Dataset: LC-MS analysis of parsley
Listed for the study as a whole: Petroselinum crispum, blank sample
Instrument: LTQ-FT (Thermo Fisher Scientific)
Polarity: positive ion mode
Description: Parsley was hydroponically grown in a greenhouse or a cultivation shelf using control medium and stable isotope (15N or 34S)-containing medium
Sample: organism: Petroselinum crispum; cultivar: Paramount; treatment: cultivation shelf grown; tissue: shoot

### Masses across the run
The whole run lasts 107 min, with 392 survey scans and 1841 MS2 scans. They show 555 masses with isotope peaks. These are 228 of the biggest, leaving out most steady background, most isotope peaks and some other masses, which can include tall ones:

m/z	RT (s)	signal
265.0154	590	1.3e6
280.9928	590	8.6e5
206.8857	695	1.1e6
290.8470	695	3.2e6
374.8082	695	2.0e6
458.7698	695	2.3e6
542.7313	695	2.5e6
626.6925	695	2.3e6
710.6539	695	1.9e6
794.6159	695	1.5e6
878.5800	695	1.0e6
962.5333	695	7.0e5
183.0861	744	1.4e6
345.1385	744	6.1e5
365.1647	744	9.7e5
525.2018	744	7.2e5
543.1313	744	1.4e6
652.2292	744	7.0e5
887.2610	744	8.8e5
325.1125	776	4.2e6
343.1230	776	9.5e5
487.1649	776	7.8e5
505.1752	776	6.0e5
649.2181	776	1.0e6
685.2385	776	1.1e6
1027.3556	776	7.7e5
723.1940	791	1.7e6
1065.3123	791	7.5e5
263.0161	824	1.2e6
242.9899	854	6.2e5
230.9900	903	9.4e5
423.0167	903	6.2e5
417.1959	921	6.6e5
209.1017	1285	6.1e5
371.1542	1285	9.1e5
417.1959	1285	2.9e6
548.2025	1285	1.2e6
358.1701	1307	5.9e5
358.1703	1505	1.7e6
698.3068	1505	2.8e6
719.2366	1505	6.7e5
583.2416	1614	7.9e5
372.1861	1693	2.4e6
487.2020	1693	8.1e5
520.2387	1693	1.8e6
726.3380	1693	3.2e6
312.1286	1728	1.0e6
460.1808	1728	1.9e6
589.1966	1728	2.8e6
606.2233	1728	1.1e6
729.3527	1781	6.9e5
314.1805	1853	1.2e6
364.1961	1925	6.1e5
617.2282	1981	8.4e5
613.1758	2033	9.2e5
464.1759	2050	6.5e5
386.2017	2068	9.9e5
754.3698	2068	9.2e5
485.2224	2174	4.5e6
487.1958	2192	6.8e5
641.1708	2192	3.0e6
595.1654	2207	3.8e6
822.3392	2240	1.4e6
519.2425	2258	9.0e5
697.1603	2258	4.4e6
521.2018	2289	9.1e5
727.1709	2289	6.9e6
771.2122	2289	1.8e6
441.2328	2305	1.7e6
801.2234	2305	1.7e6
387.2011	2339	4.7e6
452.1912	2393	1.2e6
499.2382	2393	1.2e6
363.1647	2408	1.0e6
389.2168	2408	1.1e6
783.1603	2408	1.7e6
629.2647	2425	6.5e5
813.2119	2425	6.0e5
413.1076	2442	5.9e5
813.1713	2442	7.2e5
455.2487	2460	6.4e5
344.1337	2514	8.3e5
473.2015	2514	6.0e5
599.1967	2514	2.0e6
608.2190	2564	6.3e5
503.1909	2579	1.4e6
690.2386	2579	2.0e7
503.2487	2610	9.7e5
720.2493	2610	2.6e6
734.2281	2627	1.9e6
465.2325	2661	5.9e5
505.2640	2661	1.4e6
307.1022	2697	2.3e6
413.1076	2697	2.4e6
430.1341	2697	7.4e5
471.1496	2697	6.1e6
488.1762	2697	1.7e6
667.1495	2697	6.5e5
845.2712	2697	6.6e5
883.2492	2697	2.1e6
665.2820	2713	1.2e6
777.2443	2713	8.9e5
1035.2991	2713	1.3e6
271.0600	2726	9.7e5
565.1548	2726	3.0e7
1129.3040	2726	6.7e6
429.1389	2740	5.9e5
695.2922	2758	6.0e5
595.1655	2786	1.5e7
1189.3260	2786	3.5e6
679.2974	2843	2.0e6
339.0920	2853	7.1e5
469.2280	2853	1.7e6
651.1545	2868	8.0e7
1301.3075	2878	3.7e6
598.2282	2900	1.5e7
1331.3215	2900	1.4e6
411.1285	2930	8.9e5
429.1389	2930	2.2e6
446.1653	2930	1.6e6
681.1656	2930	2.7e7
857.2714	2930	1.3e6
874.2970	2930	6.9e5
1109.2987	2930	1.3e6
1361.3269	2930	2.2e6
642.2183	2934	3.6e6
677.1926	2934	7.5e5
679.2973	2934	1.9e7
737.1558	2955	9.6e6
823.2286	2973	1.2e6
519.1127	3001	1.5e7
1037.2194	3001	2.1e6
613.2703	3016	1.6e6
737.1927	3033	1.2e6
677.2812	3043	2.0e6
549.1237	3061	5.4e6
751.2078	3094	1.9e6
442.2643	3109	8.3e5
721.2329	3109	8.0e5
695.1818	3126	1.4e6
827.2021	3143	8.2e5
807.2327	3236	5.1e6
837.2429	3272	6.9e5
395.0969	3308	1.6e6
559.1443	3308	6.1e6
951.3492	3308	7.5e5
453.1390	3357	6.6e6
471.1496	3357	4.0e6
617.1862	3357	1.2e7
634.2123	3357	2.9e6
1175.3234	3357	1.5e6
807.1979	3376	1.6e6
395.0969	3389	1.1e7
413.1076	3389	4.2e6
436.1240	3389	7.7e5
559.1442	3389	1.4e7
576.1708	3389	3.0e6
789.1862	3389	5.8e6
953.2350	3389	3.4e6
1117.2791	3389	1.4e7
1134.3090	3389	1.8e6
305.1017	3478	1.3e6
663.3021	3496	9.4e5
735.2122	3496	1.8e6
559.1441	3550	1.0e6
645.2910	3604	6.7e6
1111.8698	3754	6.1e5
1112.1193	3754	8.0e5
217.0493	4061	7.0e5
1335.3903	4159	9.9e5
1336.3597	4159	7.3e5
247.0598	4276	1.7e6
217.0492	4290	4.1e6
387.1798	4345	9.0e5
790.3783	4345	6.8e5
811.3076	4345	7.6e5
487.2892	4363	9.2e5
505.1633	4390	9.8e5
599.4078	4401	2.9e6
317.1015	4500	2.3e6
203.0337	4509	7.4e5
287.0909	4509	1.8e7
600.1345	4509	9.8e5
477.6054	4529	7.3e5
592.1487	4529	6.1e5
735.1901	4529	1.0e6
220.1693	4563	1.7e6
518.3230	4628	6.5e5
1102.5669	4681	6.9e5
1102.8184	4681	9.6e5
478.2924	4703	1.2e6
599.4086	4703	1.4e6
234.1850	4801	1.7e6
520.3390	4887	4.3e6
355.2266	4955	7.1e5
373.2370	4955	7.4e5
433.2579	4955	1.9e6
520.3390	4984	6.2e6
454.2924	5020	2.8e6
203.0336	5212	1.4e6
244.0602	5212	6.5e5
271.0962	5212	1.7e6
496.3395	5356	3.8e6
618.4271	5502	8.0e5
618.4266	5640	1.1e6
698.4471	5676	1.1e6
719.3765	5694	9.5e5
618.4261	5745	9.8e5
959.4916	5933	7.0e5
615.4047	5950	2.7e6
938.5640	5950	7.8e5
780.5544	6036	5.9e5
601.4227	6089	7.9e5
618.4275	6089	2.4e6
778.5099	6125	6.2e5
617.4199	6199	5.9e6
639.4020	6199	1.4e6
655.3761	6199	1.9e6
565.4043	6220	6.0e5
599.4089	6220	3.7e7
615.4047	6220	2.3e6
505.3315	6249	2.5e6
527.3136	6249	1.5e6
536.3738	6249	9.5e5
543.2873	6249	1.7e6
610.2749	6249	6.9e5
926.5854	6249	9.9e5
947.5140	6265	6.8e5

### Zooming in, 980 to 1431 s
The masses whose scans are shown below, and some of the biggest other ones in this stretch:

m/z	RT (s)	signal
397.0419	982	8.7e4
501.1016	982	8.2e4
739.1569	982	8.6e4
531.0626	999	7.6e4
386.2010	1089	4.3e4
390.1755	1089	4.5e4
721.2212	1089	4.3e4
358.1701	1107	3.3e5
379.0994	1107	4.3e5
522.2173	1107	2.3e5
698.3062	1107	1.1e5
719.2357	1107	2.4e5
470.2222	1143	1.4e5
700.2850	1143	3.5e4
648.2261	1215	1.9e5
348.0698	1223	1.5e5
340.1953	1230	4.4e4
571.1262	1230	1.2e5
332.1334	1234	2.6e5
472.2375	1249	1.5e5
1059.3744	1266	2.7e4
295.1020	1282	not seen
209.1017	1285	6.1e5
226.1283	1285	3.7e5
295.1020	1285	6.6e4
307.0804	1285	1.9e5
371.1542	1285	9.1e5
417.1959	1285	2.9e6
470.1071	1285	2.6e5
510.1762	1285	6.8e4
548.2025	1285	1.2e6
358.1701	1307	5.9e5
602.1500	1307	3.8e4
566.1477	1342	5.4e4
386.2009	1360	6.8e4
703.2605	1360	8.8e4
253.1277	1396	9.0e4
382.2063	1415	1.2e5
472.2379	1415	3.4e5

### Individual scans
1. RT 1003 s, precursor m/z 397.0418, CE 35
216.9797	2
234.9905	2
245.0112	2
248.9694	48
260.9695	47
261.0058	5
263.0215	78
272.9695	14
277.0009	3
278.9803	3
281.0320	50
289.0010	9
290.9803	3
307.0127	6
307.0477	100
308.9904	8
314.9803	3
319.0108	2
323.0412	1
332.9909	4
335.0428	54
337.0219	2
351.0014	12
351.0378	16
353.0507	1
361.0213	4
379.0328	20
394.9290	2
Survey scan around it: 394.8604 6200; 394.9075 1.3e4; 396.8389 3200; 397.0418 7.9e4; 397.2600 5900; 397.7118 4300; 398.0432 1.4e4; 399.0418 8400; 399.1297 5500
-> Mass differences fit CH2O2 to 351.0378, C2H6O to 351.0014. Ranked ion formulas (unconfirmed): C13H17O12S+ 0.40.

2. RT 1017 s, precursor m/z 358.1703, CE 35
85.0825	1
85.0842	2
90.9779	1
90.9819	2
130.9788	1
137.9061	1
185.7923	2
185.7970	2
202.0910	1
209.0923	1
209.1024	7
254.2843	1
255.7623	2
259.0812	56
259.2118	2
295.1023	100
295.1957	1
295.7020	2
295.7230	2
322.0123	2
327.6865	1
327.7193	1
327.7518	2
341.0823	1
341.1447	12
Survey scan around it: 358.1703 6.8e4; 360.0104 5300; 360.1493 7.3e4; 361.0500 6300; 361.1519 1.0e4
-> Tentative composition C13H28NO10+. Class: Organooxygen compounds.
Peak formulas, by exact mass:
209.1024 C8H17O6+
259.0812 C11H15O7+
295.1023 C11H19O9+
341.1447 C13H25O10+ (loss of NH3)

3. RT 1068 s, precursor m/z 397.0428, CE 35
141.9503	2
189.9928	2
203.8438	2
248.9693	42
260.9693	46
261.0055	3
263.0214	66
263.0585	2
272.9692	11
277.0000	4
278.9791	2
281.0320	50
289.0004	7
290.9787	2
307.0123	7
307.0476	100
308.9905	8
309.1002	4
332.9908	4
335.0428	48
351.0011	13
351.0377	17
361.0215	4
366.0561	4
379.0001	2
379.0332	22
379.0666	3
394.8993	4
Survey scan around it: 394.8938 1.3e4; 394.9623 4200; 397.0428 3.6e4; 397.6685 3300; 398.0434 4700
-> Mass differences fit H2O to 379.0332, CH2O2 to 351.0377, C2H6O to 351.0011. Ranked ion formulas (unconfirmed): C17H14KN2O7+ 0.58; C13H17O12S+ 0.37. Top candidate: [M+K]+ of C17H14N2O7. Assuming C17H14KN2O7+: assigned ions: 379.0332 C17H12KN2O6+, 361.0215 C17H10KN2O5+, 351.0377 C16H12KN2O5+, 351.0011 C15H8KN2O6+, 335.0428 C16H12KN2O4+, 307.0476 C15H12KN2O3+, 307.0123 C14H8KN2O4+, 281.0320 C13H10KN2O3+, 263.0214 C13H8KN2O2+.

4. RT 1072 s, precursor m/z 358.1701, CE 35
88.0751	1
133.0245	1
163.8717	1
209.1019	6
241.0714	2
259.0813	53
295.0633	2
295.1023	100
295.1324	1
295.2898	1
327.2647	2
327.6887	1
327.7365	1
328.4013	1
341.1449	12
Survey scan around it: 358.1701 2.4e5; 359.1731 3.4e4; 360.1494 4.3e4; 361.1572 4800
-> Tentative composition C13H28NO10+. Class: Organooxygen compounds.
Peak formulas, by exact mass:
209.1019 C8H17O6+
259.0813 C11H15O7+
295.1023 C11H19O9+
341.1449 C13H25O10+ (loss of NH3)

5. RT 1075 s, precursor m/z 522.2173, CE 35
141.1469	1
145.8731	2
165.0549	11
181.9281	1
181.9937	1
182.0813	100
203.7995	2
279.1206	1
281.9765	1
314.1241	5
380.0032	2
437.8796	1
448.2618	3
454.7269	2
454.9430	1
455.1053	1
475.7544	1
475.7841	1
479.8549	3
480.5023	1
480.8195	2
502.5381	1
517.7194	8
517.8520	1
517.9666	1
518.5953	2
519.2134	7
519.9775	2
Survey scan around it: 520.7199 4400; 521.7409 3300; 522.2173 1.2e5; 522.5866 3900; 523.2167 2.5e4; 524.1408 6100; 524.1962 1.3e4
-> Ranked ion formulas (unconfirmed): C22H36NO13+ 0.56. Top candidate: [M+NH4]+ of C22H32O13. Assuming C22H36NO13+: assigned product ions: 314.1241 C14H20NO7+, 182.0813 C9H12NO3+, 165.0549 C9H9O3+.

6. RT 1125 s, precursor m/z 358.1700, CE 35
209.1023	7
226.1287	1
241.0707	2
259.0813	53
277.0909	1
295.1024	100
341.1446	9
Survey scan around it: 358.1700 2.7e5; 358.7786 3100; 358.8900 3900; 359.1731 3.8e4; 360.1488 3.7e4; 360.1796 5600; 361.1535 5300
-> Tentative composition C13H28NO10+. Class: Organooxygen compounds.
Peak formulas, by exact mass:
209.1023 C8H17O6+
259.0813 C11H15O7+
295.1024 C11H19O9+
341.1446 C13H25O10+ (loss of NH3)

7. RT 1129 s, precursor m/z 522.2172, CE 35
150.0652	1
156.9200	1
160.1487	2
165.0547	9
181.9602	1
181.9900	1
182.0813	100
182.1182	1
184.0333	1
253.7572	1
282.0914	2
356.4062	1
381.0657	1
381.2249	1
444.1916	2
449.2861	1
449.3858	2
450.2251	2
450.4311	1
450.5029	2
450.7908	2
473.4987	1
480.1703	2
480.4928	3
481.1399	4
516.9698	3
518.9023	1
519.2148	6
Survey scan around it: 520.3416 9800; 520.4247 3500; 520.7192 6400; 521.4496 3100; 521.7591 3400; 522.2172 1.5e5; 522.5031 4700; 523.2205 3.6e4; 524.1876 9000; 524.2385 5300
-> Ranked ion formulas (unconfirmed): C22H36NO13+ 0.54. Top candidate: [M+NH4]+ of C22H32O13. Assuming C22H36NO13+: assigned ions: 182.0813 C9H12NO3+, 165.0547 C9H9O3+.

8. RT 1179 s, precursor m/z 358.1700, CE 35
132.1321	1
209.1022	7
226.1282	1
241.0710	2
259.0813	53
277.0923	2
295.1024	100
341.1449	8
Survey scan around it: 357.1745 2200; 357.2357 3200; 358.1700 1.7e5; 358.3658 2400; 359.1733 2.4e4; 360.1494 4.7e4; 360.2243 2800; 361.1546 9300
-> Tentative composition C13H28NO10+. Class: Organooxygen compounds.
Peak formulas, by exact mass:
209.1022 C8H17O6+
259.0813 C11H15O7+
295.1024 C11H19O9+
341.1449 C13H25O10+ (loss of NH3)

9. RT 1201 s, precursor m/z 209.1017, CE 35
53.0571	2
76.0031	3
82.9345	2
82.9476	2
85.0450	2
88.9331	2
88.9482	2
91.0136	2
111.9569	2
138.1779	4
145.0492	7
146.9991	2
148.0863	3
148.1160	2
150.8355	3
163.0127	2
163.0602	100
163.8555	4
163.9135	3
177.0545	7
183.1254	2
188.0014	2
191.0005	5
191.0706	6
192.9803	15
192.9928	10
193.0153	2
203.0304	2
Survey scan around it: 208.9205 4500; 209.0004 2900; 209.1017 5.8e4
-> Tentative composition C8H17O6+.
Peak formulas, by exact mass:
145.0492 C6H9O4+
163.0602 C6H11O5+ (loss of C2H6O)
Candidates for C8H16O6 [M+H]+, with the chance of each:
Eleutheroside C, CCOC1OC(CO)C(O)C(O)C1O, p=0.29
Ethyl alpha-fructofuranoside, CCOC1(CO)OC(CO)C(O)C1O, p=0.04
none of these, p=0.67

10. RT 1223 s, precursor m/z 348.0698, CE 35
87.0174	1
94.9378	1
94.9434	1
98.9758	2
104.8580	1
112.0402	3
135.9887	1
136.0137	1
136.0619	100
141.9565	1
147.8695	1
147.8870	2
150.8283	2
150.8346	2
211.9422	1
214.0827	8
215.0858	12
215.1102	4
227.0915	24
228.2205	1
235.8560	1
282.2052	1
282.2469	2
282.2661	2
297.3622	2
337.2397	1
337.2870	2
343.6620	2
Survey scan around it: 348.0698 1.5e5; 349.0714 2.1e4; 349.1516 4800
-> Tentative composition C10H15N5O7P+.
Peak formulas, by exact mass:
136.0619 C5H6N5+
214.0827 C8H12N3O4+
Candidates for C10H14N5O7P [M+H]+, with the chance of each:
2'-Adenylic acid, Nc1ncnc2c1ncn2C1OC(CO)C(O)C1OP(=O)(O)O, p=0.10
3'-AMP, Nc1ncnc2c1ncn2C1OC(CO)C(OP(=O)(O)O)C1O, p=0.04
none of these, p=0.86

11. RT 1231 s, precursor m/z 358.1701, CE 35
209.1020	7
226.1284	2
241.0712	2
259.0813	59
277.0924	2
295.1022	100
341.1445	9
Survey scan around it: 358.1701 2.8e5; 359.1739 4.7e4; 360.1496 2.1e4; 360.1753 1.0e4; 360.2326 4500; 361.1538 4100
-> Tentative composition C13H28NO10+. Class: Organooxygen compounds.
Peak formulas, by exact mass:
209.1020 C8H17O6+
259.0813 C11H15O7+
295.1022 C11H19O9+
341.1445 C13H25O10+ (loss of NH3)

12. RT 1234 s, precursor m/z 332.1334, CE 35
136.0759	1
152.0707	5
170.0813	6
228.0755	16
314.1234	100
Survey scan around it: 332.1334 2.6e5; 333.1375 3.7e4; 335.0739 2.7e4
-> Tentative composition C14H22NO8+.
Peak formulas, by exact mass:
152.0707 C8H10NO2+
170.0813 C8H12NO3+
314.1234 C14H20NO7+ (loss of H2O)

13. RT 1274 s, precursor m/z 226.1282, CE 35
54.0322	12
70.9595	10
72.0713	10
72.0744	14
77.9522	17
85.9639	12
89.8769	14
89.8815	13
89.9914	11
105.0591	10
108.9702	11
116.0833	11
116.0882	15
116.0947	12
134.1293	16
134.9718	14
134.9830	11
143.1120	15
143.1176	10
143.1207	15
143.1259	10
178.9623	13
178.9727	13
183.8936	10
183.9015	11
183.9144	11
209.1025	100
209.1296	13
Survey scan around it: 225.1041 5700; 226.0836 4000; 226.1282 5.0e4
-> Mass differences fit NH3 to 209.1025.

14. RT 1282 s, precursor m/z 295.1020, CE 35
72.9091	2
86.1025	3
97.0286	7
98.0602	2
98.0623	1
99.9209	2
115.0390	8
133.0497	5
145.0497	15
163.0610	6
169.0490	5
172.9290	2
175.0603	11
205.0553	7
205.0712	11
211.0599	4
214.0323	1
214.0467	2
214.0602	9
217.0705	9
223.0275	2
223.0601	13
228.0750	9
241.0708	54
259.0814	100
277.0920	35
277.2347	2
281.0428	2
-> Ion formula C11H19O9+; adduct and structure open.
Peak formulas, by exact mass:
97.0286 C5H5O2+
115.0390 C5H7O3+
133.0497 C5H9O4+
145.0497 C6H9O4+
163.0610 C6H11O5+
169.0490 C8H9O4+
175.0603 C7H11O5+
205.0712 C8H13O6+ (loss of C3H6O3)
217.0705 C9H13O6+ (loss of C2H6O3)
223.0601 C11H11O5+
241.0708 C11H13O6+ (loss of 3 H2O)
259.0814 C11H15O7+ (loss of 2 H2O)
277.0920 C11H17O8+ (loss of H2O)

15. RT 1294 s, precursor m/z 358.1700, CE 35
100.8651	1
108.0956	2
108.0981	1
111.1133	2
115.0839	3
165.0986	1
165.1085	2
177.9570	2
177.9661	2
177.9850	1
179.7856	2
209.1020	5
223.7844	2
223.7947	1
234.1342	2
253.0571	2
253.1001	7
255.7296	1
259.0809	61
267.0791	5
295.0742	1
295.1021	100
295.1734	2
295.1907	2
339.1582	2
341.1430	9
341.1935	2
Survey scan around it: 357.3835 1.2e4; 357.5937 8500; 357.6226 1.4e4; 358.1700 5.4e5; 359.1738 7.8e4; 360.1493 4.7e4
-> Tentative composition C13H28NO10+. Class: Organooxygen compounds.
Peak formulas, by exact mass:
209.1020 C8H17O6+
259.0809 C11H15O7+
295.1021 C11H19O9+
341.1430 C13H25O10+ (loss of NH3)

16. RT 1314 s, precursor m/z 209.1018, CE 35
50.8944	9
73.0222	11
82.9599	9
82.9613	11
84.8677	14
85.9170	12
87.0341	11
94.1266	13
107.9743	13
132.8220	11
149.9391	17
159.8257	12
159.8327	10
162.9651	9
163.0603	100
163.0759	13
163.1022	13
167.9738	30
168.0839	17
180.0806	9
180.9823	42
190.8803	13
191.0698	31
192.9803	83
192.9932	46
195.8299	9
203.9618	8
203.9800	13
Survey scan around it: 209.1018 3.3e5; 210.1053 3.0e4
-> Tentative composition C8H17O6+. Much of the strong signal is not assigned to this ion.

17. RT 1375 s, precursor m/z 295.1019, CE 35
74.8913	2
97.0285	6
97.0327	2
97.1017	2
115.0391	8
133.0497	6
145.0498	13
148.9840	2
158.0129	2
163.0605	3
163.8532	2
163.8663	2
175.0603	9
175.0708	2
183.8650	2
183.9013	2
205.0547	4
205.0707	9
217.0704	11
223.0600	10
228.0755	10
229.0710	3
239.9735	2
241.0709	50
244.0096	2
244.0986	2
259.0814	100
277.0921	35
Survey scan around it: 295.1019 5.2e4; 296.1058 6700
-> Ion formula C11H19O9+; adduct and structure open.
Peak formulas, by exact mass:
97.0285 C5H5O2+
115.0391 C5H7O3+
133.0497 C5H9O4+
145.0498 C6H9O4+
175.0603 C7H11O5+
205.0707 C8H13O6+ (loss of C3H6O3)
217.0704 C9H13O6+ (loss of C2H6O3)
223.0600 C11H11O5+
241.0709 C11H13O6+ (loss of 3 H2O)
259.0814 C11H15O7+ (loss of 2 H2O)
277.0921 C11H17O8+ (loss of H2O)

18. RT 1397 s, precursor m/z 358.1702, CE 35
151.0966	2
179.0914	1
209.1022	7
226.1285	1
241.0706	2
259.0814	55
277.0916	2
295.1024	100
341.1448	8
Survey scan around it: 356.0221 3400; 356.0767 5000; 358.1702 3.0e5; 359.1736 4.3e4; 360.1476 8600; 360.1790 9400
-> Tentative composition C13H28NO10+. Class: Organooxygen compounds.
Peak formulas, by exact mass:
209.1022 C8H17O6+
259.0814 C11H15O7+
295.1024 C11H19O9+
341.1448 C13H25O10+ (loss of NH3)

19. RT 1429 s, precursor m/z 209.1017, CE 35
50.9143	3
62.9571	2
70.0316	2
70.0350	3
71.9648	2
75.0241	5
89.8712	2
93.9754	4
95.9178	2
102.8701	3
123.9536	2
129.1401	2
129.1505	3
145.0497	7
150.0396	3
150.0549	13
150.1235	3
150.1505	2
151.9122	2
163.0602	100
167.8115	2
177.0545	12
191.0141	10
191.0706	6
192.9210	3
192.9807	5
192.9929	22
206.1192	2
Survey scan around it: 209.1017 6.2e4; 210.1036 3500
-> Tentative composition C8H17O6+.
Peak formulas, by exact mass:
145.0497 C6H9O4+
163.0602 C6H11O5+ (loss of C2H6O)
Candidates for C8H16O6 [M+H]+, with the chance of each:
Eleutheroside C, CCOC1OC(CO)C(O)C(O)C1O, p=0.38
none of these, p=0.62

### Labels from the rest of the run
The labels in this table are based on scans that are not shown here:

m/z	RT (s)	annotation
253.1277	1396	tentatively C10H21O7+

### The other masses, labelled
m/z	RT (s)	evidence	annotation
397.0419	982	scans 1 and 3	unlabelled
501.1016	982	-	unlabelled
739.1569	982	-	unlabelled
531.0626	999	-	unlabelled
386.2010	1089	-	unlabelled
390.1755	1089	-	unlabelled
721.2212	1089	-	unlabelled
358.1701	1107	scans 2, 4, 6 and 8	tentatively C13H28NO10+, which with 379.0994, 698.3062 and 719.2357 fits [M+NH4]+ of C13H24O10
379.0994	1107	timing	probably [M+K]+ of the molecule that gives 358.1701 (tentatively C13H24O10)
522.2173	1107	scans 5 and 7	unlabelled
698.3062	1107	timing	probably [2M+NH4]+ of the molecule that gives 358.1701 (tentatively C13H24O10)
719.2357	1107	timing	probably [2M+K]+ of the molecule that gives 358.1701 (tentatively C13H24O10)
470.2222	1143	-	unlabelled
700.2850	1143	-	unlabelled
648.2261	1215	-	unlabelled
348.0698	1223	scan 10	tentatively C10H15N5O7P+
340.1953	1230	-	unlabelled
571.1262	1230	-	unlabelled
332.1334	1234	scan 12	tentatively C14H22NO8+
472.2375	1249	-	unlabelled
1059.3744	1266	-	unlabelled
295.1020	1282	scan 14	C11H19O9+ (not in the survey scan, so doubtful)
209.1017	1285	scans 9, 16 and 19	tentatively C8H17O6+
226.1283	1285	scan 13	unlabelled
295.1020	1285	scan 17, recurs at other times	C11H19O9+ (perhaps background, or a peak's tail)
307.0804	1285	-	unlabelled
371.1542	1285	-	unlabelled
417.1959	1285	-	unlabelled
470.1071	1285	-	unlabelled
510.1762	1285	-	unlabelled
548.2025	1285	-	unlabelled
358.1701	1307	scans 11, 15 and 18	tentatively C13H28NO10+
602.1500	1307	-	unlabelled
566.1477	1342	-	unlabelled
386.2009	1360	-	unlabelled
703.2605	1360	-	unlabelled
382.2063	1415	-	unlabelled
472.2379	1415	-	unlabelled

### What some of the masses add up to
- At 1107 s, 4 masses probably come from one molecule, C13H24O10: 358.1701 [M+NH4]+, 379.0994 [M+K]+, 698.3062 [2M+NH4]+ and 719.2357 [2M+K]+.